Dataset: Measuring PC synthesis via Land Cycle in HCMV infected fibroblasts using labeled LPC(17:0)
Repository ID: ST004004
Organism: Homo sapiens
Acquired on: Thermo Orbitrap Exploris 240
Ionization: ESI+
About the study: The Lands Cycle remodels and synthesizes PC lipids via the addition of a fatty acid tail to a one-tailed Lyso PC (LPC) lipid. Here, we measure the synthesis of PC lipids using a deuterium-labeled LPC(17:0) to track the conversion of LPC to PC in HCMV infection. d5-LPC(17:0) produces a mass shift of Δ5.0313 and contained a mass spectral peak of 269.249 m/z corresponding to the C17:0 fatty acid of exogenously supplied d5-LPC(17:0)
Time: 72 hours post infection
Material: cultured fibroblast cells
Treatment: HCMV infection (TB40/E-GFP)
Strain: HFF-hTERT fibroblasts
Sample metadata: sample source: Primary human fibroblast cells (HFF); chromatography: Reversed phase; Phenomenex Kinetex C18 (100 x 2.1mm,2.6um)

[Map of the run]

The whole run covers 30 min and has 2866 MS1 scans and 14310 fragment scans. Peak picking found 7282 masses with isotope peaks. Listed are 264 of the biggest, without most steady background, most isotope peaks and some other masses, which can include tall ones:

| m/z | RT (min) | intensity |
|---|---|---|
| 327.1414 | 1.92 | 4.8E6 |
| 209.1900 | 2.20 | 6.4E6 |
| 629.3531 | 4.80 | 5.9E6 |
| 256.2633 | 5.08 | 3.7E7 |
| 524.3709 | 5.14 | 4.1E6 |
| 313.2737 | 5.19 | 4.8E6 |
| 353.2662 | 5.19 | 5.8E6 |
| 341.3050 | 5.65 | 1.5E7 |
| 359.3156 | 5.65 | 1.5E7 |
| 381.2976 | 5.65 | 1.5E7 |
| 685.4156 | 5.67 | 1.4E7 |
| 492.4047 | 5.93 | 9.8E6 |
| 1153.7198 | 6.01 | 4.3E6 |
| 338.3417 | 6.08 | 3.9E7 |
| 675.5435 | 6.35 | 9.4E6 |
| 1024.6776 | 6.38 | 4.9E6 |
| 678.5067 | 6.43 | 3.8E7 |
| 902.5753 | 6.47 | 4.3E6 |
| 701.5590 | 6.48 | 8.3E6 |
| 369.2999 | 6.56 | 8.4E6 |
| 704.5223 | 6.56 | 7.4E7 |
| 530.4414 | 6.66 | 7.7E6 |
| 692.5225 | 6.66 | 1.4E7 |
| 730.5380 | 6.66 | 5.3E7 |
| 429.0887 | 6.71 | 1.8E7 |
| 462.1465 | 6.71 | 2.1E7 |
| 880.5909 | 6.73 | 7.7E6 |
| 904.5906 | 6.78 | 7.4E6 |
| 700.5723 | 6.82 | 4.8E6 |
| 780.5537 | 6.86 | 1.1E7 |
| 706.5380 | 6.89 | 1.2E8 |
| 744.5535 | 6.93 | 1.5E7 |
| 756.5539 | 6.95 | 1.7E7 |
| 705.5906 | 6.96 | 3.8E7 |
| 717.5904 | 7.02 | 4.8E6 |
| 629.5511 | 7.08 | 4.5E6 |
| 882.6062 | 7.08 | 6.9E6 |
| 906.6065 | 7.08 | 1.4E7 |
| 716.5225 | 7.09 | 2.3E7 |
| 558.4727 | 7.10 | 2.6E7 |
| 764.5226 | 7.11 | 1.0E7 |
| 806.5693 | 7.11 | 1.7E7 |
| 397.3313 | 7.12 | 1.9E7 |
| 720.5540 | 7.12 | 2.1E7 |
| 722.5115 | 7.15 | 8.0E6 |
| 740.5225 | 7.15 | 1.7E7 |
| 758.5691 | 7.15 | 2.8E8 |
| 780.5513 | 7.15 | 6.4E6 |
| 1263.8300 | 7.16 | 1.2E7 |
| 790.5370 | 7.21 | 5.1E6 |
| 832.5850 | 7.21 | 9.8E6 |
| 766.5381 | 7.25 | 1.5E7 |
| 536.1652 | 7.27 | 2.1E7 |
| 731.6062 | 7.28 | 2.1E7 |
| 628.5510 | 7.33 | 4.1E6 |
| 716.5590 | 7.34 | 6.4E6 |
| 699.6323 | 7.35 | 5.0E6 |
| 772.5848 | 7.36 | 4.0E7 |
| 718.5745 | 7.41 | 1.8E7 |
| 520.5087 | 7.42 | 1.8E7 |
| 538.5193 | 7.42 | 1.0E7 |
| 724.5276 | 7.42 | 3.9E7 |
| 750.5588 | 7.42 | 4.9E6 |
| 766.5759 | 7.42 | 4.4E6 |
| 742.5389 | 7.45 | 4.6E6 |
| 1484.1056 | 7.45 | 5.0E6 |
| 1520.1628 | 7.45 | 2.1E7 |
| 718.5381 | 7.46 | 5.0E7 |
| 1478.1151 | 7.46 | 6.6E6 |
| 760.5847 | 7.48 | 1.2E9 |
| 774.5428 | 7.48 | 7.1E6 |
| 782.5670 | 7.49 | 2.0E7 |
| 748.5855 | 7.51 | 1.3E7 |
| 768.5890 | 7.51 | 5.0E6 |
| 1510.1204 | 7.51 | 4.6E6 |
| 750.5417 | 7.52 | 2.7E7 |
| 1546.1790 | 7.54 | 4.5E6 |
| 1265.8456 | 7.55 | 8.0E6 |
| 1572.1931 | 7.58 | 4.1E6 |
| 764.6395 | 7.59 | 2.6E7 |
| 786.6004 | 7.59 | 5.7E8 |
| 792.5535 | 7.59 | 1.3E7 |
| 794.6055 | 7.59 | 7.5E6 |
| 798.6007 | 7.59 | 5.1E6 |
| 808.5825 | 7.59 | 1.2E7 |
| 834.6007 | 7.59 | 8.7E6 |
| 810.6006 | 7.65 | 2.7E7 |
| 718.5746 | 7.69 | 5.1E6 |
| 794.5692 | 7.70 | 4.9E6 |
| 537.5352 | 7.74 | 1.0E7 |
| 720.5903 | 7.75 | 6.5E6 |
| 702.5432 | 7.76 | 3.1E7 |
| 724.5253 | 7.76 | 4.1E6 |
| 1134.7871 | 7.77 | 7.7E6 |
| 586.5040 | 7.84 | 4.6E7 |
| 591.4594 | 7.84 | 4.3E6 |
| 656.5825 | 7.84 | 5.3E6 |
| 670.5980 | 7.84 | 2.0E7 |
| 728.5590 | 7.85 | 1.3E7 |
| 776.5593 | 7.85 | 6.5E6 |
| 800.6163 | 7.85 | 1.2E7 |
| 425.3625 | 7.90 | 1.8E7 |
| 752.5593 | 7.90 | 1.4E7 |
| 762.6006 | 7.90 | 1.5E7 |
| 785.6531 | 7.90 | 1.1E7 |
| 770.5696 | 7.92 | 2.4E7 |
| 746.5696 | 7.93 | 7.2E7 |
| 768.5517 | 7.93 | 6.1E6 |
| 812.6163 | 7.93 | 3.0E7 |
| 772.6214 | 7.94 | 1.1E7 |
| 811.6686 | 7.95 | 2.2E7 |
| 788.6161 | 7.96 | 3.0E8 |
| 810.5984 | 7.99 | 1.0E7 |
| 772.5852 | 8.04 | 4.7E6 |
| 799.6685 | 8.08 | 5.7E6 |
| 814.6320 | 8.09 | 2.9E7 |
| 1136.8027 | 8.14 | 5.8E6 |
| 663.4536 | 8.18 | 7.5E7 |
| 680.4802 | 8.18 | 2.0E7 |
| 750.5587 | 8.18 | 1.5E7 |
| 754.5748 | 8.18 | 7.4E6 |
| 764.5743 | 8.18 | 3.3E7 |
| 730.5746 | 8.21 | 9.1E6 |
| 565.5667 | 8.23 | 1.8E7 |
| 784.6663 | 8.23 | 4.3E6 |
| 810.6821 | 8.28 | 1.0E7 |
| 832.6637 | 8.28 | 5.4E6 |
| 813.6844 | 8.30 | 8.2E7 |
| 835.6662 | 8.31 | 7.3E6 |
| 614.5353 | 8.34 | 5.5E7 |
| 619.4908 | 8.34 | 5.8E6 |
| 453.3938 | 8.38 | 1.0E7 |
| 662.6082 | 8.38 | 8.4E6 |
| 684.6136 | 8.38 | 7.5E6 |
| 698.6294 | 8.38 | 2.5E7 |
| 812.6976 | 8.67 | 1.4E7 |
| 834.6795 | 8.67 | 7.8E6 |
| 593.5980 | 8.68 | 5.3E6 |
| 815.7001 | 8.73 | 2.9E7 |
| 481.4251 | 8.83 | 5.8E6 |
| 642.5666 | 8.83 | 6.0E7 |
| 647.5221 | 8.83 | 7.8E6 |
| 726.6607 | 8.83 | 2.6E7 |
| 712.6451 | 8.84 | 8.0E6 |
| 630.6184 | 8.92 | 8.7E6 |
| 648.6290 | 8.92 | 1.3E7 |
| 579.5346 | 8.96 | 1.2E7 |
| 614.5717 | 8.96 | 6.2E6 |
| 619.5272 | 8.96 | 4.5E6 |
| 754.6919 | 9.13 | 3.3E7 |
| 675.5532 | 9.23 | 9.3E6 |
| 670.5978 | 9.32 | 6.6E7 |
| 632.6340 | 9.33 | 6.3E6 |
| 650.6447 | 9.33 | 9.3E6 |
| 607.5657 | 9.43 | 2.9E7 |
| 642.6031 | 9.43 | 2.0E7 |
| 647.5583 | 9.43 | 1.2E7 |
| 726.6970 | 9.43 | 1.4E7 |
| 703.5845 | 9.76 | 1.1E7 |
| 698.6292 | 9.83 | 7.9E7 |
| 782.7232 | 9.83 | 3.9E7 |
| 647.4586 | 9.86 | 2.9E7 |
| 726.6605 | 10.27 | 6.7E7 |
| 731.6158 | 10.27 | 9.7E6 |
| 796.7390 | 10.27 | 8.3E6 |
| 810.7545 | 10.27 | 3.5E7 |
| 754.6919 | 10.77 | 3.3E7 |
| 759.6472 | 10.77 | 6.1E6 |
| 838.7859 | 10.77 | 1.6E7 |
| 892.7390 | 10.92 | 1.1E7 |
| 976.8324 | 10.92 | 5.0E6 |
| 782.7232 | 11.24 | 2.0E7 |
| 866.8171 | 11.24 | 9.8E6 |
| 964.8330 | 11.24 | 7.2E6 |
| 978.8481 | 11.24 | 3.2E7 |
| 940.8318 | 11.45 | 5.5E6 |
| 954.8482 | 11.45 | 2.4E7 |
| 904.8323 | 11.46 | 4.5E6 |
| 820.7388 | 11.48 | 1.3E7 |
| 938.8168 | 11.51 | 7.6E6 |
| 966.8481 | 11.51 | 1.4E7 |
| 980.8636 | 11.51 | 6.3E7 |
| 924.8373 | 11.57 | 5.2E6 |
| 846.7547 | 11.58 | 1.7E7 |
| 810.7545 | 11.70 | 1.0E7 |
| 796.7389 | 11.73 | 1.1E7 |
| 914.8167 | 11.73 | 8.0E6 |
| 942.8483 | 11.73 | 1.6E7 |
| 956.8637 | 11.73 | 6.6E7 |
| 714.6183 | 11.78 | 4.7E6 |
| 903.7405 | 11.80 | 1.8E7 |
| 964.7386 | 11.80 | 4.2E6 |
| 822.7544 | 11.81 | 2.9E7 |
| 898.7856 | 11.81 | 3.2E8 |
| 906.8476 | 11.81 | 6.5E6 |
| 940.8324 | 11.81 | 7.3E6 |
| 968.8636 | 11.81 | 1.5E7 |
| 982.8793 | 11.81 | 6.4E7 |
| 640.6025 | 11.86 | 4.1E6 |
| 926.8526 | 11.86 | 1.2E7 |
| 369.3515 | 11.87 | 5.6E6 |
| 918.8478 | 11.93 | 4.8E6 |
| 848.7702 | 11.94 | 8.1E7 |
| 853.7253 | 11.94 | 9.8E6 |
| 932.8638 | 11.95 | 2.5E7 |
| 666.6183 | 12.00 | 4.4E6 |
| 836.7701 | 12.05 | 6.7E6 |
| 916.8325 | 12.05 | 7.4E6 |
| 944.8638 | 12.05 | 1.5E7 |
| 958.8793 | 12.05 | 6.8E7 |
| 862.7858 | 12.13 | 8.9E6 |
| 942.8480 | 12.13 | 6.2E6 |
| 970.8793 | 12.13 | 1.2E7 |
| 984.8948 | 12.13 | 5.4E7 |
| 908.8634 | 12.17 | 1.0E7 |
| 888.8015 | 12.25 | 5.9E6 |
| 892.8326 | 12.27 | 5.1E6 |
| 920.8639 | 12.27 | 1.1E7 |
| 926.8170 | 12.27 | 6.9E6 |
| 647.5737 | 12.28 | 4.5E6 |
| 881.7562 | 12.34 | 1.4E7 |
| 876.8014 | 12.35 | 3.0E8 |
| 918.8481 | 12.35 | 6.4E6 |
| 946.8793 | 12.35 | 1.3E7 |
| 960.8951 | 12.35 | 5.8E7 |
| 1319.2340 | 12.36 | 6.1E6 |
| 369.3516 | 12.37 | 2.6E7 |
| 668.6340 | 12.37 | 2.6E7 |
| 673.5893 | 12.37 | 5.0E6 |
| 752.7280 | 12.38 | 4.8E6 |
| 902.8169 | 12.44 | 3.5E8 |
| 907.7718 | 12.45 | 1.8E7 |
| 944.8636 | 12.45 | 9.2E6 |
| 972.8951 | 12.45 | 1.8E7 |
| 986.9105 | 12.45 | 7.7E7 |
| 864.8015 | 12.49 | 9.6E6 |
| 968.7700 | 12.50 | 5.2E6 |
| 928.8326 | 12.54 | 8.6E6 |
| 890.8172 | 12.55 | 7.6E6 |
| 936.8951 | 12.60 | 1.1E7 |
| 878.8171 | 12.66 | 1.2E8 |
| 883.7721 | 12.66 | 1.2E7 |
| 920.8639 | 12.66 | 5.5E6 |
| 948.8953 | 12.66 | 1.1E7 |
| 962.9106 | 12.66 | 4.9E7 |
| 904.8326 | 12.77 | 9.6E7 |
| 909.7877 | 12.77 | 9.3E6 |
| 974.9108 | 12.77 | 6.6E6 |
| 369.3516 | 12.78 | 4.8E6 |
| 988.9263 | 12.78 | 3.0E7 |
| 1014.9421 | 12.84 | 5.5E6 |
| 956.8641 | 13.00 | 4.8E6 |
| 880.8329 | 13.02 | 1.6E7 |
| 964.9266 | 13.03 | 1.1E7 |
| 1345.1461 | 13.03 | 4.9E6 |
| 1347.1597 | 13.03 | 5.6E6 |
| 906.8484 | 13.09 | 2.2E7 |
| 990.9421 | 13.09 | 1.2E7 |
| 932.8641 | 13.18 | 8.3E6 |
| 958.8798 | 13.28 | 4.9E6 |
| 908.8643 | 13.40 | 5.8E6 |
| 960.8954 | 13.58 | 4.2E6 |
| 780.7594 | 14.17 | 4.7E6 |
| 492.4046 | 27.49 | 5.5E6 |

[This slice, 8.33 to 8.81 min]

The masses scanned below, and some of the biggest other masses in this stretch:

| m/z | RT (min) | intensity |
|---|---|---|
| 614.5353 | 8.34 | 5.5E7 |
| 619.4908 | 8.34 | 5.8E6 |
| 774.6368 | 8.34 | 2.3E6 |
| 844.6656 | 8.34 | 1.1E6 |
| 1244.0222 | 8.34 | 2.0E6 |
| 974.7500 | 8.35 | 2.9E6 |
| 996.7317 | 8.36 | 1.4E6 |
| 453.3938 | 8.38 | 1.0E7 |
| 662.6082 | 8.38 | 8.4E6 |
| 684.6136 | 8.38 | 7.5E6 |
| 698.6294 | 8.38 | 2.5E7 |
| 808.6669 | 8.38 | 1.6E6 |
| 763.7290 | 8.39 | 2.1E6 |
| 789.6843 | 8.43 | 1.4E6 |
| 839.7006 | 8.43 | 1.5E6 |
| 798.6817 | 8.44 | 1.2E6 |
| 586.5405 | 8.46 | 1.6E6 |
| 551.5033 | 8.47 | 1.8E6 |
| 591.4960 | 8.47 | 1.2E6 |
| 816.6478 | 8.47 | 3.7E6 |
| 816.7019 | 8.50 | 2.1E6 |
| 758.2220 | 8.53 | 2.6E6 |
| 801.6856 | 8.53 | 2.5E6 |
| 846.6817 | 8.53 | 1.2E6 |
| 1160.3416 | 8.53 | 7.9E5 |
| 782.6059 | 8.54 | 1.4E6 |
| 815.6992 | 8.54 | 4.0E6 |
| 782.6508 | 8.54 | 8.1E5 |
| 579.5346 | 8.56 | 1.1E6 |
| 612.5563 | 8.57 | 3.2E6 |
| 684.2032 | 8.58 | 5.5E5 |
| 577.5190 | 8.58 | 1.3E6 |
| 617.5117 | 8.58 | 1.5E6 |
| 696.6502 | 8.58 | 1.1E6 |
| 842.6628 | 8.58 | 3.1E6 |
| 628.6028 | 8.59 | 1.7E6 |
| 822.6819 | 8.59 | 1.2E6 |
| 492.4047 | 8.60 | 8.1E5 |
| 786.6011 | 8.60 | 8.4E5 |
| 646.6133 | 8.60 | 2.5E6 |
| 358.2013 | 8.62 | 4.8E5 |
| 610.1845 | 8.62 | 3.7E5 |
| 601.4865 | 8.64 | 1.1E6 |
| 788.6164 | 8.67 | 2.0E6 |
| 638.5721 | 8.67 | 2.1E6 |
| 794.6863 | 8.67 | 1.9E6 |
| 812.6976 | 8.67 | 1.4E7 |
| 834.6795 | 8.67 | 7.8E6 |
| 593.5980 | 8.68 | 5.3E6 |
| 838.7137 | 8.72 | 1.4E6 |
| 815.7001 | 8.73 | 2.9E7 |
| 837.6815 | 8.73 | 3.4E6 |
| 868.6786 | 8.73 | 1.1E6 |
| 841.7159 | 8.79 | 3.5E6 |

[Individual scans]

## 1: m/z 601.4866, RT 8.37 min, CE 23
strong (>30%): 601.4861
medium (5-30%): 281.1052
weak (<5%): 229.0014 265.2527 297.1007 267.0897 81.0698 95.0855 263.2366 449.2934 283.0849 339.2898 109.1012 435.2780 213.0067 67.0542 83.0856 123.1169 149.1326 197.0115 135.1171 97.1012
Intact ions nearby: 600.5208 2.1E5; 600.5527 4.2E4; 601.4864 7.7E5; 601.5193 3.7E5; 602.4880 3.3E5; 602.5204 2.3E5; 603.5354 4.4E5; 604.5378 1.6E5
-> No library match. No confident formula.

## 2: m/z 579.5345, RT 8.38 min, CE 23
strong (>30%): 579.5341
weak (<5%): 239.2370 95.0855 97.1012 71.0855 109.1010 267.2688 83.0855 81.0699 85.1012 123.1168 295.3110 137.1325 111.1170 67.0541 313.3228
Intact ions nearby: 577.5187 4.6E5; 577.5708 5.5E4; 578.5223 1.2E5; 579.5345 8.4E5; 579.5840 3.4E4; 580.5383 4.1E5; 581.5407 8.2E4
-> Ion formula C37H71O4+; adduct and structure open. Class: Glycerolipids.
Peaks:
  67.0541 C5H7+
  71.0855 C5H11+
  81.0699 C6H9+
  83.0855 C6H11+
  85.1012 C6H13+
  95.0855 C7H11+
  97.1012 C7H13+
  109.1010 C8H13+
  111.1170 C8H15+
  123.1168 C9H15+
  137.1325 C10H17+
  239.2370 C16H31O+
  267.2688 C18H35O+
  579.5341 precursor

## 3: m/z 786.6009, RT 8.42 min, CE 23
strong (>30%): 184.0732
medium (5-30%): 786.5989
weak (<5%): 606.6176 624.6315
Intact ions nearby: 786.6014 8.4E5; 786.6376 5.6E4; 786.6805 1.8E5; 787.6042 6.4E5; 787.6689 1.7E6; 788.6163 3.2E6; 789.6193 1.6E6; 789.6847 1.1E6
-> Ion formula C44H85NO8P+; adduct and structure open. Class: Glycerophospholipids.
Peaks:
  184.0732 C5H15NO4P+
  786.5989 precursor

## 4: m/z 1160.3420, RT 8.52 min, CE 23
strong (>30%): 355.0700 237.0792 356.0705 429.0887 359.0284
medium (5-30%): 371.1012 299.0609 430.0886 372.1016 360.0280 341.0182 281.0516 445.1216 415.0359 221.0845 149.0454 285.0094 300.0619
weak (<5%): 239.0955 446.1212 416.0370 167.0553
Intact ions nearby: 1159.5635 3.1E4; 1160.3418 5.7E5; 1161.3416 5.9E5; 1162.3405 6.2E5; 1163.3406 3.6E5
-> Reads as siloxane background ion.

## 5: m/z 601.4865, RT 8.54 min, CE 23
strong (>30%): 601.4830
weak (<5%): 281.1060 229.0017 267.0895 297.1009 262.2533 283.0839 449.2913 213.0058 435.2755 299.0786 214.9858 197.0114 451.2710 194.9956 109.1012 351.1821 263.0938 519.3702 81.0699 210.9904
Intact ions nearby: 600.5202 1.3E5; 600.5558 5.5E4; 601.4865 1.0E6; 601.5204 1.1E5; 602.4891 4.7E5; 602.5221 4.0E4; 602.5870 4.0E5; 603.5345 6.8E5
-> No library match. No confident formula.

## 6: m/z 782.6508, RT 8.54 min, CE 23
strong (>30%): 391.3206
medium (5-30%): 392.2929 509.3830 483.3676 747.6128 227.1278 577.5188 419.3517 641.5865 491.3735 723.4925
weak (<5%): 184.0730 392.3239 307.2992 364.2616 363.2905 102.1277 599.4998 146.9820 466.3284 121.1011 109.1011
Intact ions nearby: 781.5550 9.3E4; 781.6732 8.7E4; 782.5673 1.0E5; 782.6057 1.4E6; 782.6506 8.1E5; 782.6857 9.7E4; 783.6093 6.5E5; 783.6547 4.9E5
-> Tentative composition C46H88NO8+. The spectrum may be mixed.
Peaks:
  227.1278 C12H19O4+
  391.3206 C25H43O3+
  392.2929 C24H40O4+•
  419.3517 C27H47O3+
  483.3676 C28H51O6+
  509.3830 C30H53O6+
  577.5188 C37H69O4+
  641.5865 C43H77O3+
  747.6128 C46H83O7+

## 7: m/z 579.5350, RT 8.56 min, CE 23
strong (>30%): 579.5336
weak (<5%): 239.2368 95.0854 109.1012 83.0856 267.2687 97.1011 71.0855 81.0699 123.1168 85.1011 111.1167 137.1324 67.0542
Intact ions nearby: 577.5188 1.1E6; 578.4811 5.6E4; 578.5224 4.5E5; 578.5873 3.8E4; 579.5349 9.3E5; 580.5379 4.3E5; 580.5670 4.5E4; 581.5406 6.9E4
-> Ion formula C37H71O4+; adduct and structure open. Class: Glycerolipids.
Peaks:
  67.0542 C5H7+
  71.0855 C5H11+
  81.0699 C6H9+
  83.0856 C6H11+
  85.1011 C6H13+
  95.0854 C7H11+
  97.1011 C7H13+
  109.1012 C8H13+
  111.1167 C8H15+
  123.1168 C9H15+
  137.1324 C10H17+
  239.2368 C16H31O+
  267.2687 C18H35O+
  579.5336 precursor

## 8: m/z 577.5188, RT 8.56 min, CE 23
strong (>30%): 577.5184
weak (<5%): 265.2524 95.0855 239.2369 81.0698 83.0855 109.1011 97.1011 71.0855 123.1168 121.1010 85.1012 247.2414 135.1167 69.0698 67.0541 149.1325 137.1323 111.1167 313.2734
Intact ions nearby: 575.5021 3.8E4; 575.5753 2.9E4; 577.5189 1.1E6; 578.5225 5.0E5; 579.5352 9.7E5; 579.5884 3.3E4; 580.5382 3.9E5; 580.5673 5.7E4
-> Ion formula C37H69O4+; adduct and structure open. Class: Glycerolipids.
Peaks:
  67.0541 C5H7+
  69.0698 C5H9+
  71.0855 C5H11+
  81.0698 C6H9+
  83.0855 C6H11+
  85.1012 C6H13+
  95.0855 C7H11+
  97.1011 C7H13+
  109.1011 C8H13+
  111.1167 C8H15+
  121.1010 C9H13+
  123.1168 C9H15+
  135.1167 C10H15+
  137.1323 C10H17+
  149.1325 C11H17+
  239.2369 C16H31O+
  247.2414 C18H31+
  265.2524 C18H33O+
  313.2734 C19H37O3+
  577.5184 precursor

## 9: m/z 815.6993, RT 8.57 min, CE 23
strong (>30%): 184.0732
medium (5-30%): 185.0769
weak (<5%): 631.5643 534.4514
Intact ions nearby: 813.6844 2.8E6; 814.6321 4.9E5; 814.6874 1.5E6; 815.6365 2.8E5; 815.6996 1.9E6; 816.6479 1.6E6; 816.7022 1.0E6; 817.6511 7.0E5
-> Likely the lipid SM 42:1;O2 (C47H95N2O6P, [M+H]+).
Peaks:
  184.0732 C5H15NO4P+

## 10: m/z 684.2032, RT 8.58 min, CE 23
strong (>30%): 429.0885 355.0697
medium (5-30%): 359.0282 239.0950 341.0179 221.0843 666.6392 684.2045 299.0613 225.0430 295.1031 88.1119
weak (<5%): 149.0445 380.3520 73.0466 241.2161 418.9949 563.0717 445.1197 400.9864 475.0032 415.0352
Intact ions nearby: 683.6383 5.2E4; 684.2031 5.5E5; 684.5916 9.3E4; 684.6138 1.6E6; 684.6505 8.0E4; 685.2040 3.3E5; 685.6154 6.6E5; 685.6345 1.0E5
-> Reads as siloxane background ion. The spectrum may be mixed.

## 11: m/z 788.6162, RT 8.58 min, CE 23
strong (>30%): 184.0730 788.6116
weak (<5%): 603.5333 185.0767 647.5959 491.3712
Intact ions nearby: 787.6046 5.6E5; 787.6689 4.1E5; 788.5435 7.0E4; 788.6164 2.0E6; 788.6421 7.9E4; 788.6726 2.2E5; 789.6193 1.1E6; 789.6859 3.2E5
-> Fragments are those of a phosphatidylcholine. Mass fits PC 36:1, C44H86NO8P, as [M+H]+. Sum composition; the individual chains are not resolved.
Peaks:
  184.0730 C5H15NO4P+
  788.6116 precursor

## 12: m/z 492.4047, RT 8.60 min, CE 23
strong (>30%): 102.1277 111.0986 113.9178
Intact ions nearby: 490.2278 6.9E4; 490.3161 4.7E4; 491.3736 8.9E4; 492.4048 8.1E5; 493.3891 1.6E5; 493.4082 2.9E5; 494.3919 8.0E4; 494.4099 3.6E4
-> Tentative composition C30H54NO4+.

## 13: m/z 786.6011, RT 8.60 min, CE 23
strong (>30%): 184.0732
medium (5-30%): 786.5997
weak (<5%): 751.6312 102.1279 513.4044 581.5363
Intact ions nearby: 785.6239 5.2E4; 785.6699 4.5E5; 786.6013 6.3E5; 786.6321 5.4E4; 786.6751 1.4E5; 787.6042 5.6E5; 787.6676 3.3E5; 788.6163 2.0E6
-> Lipid: PC 36:2 (C44H84NO8P, [M+H]+).
Peaks:
  184.0732 C5H15NO4P+
  786.5997 precursor

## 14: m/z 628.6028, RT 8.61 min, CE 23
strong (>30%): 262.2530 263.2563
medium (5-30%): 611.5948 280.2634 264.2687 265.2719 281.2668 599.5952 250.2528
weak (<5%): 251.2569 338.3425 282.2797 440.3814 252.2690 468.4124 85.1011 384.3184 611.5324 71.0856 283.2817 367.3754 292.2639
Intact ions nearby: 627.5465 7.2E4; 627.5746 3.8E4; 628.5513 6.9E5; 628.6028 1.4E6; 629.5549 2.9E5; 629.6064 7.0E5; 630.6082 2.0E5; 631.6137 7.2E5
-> Tentatively the lipid Cer 42:3;O2 (C42H79NO3, [M+H-H2O]+).

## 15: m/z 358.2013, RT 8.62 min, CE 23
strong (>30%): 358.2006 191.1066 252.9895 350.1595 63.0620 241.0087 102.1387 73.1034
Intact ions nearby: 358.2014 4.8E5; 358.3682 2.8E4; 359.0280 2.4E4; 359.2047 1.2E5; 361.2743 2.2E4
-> Tentative composition C21H28NO4+.

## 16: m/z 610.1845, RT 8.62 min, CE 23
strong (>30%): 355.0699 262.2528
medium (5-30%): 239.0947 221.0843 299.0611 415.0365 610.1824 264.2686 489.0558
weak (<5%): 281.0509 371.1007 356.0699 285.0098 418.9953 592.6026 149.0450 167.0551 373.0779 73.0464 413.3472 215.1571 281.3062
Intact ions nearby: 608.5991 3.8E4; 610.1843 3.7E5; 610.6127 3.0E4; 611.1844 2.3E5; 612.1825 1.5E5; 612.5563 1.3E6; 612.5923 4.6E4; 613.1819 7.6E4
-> Reads as siloxane background ion.

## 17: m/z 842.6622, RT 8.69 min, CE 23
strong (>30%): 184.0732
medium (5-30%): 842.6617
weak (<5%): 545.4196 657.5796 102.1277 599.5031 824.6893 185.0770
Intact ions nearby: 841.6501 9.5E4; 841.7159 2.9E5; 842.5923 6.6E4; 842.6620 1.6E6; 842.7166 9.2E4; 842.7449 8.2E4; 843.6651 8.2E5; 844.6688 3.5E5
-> phosphatidylcholine; PC 40:2; C48H92NO8P; [M+H]+.
Peaks:
  184.0732 C5H15NO4P+
  842.6617 precursor

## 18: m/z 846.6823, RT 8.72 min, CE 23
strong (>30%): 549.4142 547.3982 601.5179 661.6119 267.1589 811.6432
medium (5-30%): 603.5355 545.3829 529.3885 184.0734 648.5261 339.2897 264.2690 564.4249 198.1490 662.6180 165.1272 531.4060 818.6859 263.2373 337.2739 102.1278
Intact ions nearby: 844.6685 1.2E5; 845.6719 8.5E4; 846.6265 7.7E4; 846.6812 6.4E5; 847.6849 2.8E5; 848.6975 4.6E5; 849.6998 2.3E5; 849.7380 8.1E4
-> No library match. No confident formula. Mass differences fit H2O + NH3 to 811.6432.

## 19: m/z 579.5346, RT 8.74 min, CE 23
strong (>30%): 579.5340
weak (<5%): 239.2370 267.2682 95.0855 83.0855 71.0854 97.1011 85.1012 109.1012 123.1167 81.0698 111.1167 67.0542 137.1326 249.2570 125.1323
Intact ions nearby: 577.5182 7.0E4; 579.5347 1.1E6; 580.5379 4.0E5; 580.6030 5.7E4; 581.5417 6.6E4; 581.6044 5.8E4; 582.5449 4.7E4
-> Ion formula C37H71O4+; adduct and structure open. Class: Glycerolipids.
Peaks:
  67.0542 C5H7+
  71.0854 C5H11+
  81.0698 C6H9+
  83.0855 C6H11+
  85.1012 C6H13+
  95.0855 C7H11+
  97.1011 C7H13+
  109.1012 C8H13+
  111.1167 C8H15+
  123.1167 C9H15+
  125.1323 C9H17+
  137.1326 C10H17+
  239.2370 C16H31O+
  249.2570 C18H33+
  267.2682 C18H35O+
  579.5340 precursor

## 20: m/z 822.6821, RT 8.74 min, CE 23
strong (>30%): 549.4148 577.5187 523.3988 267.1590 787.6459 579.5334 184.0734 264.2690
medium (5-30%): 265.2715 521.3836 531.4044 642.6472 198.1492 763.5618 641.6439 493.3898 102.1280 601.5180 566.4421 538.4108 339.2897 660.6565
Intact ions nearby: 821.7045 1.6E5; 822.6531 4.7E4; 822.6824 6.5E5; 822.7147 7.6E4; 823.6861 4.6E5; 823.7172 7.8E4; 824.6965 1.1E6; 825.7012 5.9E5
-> Lipid: HexCer 18:1;O2/25:2 (C49H91NO8, [M+H]+).
Peaks:
  102.1280 C6H16N+
  198.1492 C11H20NO2+
  264.2690 C18H34N+
  267.1590 C15H23O4+
  339.2897 C21H39O3+
  493.3898 C30H53O5+
  521.3836 C31H53O6+
  523.3988 C31H55O6+
  538.4108 C31H56NO6+
  549.4148 C33H57O6+
  566.4421 C33H60NO6+
  577.5187 C37H69O4+
  579.5334 C37H71O4+
  601.5180 C39H69O4+
  641.6439 C41H85O4+
  787.6459 C49H87O7+

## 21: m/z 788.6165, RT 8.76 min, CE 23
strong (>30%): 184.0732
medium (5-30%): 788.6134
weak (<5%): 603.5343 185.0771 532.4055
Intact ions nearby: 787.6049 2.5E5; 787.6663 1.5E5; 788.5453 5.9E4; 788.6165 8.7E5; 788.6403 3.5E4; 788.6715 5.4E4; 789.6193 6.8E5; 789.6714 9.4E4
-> [M+H]+ of PC 36:1, C44H86NO8P.
Peaks:
  184.0732 C5H15NO4P+
  603.5343 C39H71O4+
  788.6134 precursor

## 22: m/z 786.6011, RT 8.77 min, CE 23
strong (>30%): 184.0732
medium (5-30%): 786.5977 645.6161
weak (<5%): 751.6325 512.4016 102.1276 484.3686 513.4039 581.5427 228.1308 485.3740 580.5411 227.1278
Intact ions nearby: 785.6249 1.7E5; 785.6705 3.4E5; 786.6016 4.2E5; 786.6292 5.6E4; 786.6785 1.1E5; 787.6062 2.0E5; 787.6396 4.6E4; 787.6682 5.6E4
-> [M+H]+ of PC 36:2, C44H84NO8P (rule-based lipid annotation).
Peaks:
  184.0732 C5H15NO4P+
  645.6161 C43H81O3+
  786.5977 precursor

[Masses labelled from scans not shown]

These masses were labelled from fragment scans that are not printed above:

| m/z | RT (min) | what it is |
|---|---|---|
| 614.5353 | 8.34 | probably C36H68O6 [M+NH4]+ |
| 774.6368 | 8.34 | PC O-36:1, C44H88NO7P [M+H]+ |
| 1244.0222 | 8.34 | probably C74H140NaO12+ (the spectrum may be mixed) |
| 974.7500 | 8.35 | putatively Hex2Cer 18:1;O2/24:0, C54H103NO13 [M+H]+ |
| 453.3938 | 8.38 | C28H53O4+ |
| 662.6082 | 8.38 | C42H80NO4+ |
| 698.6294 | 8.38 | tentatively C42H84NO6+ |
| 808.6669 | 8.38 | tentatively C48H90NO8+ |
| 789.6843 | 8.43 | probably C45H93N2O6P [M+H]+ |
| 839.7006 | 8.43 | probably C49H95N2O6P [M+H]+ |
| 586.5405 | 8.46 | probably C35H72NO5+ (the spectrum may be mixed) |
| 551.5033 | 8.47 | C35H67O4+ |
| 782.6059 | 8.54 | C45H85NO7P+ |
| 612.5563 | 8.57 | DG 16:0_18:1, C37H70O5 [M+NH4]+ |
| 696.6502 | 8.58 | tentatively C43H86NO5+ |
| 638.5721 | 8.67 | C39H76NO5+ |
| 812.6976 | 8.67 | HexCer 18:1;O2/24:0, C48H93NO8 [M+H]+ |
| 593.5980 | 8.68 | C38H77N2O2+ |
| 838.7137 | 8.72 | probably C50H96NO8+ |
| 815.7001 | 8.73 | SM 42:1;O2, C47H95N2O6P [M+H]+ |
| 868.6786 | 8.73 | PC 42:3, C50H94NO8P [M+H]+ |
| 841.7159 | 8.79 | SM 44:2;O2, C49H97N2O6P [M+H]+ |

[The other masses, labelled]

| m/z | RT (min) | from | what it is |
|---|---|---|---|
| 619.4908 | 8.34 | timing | probably [M+Na]+ of the molecule that gives 614.5353 (C36H68O6) |
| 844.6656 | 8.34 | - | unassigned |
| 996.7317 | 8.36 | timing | probably [M+Na]+ of the molecule that gives 974.7500 (putatively Hex2Cer 18:1;O2/24:0) |
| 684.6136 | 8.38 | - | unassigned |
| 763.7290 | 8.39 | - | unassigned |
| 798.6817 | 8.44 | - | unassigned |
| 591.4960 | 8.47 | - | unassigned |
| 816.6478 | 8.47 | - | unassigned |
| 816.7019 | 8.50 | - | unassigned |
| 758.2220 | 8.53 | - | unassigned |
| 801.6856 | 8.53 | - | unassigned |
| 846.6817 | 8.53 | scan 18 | unassigned |
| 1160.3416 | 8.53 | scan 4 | probably a siloxane background ion |
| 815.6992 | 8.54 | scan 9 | likely SM 42:1;O2, C47H95N2O6P [M+H]+ |
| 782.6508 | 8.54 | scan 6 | tentatively C46H88NO8+ (the spectrum may be mixed) |
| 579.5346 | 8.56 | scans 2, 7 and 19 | C37H71O4+ |
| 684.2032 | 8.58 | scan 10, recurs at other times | probably a siloxane background ion (perhaps background, or a peak's tail) |
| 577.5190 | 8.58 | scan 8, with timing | C37H69O4+, probably an in-source fragment of the molecule that gives 822.6819 (HexCer 18:1;O2/25:2) |
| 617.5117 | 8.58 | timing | probably [M+Na]+ of the molecule that gives 612.5563 (DG 16:0_18:1) |
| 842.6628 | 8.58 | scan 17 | PC 40:2, C48H92NO8P [M+H]+ |
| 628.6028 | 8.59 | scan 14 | tentatively Cer 42:3;O2, C42H79NO3 [M+H-H2O]+ |
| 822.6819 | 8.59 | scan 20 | HexCer 18:1;O2/25:2, C49H91NO8 [M+H]+ |
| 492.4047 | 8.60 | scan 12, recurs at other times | tentatively C30H54NO4+ (perhaps background, or a peak's tail) |
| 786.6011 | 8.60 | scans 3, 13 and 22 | PC 36:2, C44H84NO8P [M+H]+ |
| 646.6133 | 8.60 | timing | probably [M+H]+ of the molecule that gives 628.6028 (tentatively Cer 42:3;O2) |
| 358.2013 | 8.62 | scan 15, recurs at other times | tentatively C21H28NO4+ (perhaps background, or a peak's tail) |
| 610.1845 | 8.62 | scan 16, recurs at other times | probably a siloxane background ion (perhaps background, or a peak's tail) |
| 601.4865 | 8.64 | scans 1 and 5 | unassigned |
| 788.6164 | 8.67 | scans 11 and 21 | PC 36:1, C44H86NO8P [M+H]+ |
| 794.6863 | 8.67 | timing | probably [M+H-H2O]+ of the molecule that gives 812.6976 (HexCer 18:1;O2/24:0) |
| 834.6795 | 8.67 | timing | probably [M+Na]+ of the molecule that gives 812.6976 (HexCer 18:1;O2/24:0) |
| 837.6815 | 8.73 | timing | probably [M+Na]+ of the molecule that gives 815.7001 (SM 42:1;O2) |

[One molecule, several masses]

- At 8.34 min, 2 masses probably come from one molecule, C36H68O6: 614.5353 [M+NH4]+ and 619.4908 [M+Na]+.
- At 8.35 min, 2 masses probably come from one molecule, putatively Hex2Cer 18:1;O2/24:0 (C54H103NO13): 974.7500 [M+H]+ and 996.7317 [M+Na]+.
- At 8.57 min, 2 masses probably come from one molecule, DG 16:0_18:1 (C37H70O5): 612.5563 [M+NH4]+ and 617.5117 [M+Na]+.
- At 8.59 min, 2 masses probably come from one molecule, HexCer 18:1;O2/25:2 (C49H91NO8): 822.6819 [M+H]+ and 577.5190 fragment.
- At 8.59 min, 2 masses probably come from one molecule, tentatively Cer 42:3;O2 (C42H79NO3): 628.6028 [M+H-H2O]+ and 646.6133 [M+H]+.
- At 8.67 min, 3 masses probably come from one molecule, HexCer 18:1;O2/24:0 (C48H93NO8): 812.6976 [M+H]+, 834.6795 [M+Na]+ and 794.6863 [M+H-H2O]+.
- At 8.73 min, 2 masses probably come from one molecule, SM 42:1;O2 (C47H95N2O6P): 815.7001 [M+H]+ and 837.6815 [M+Na]+.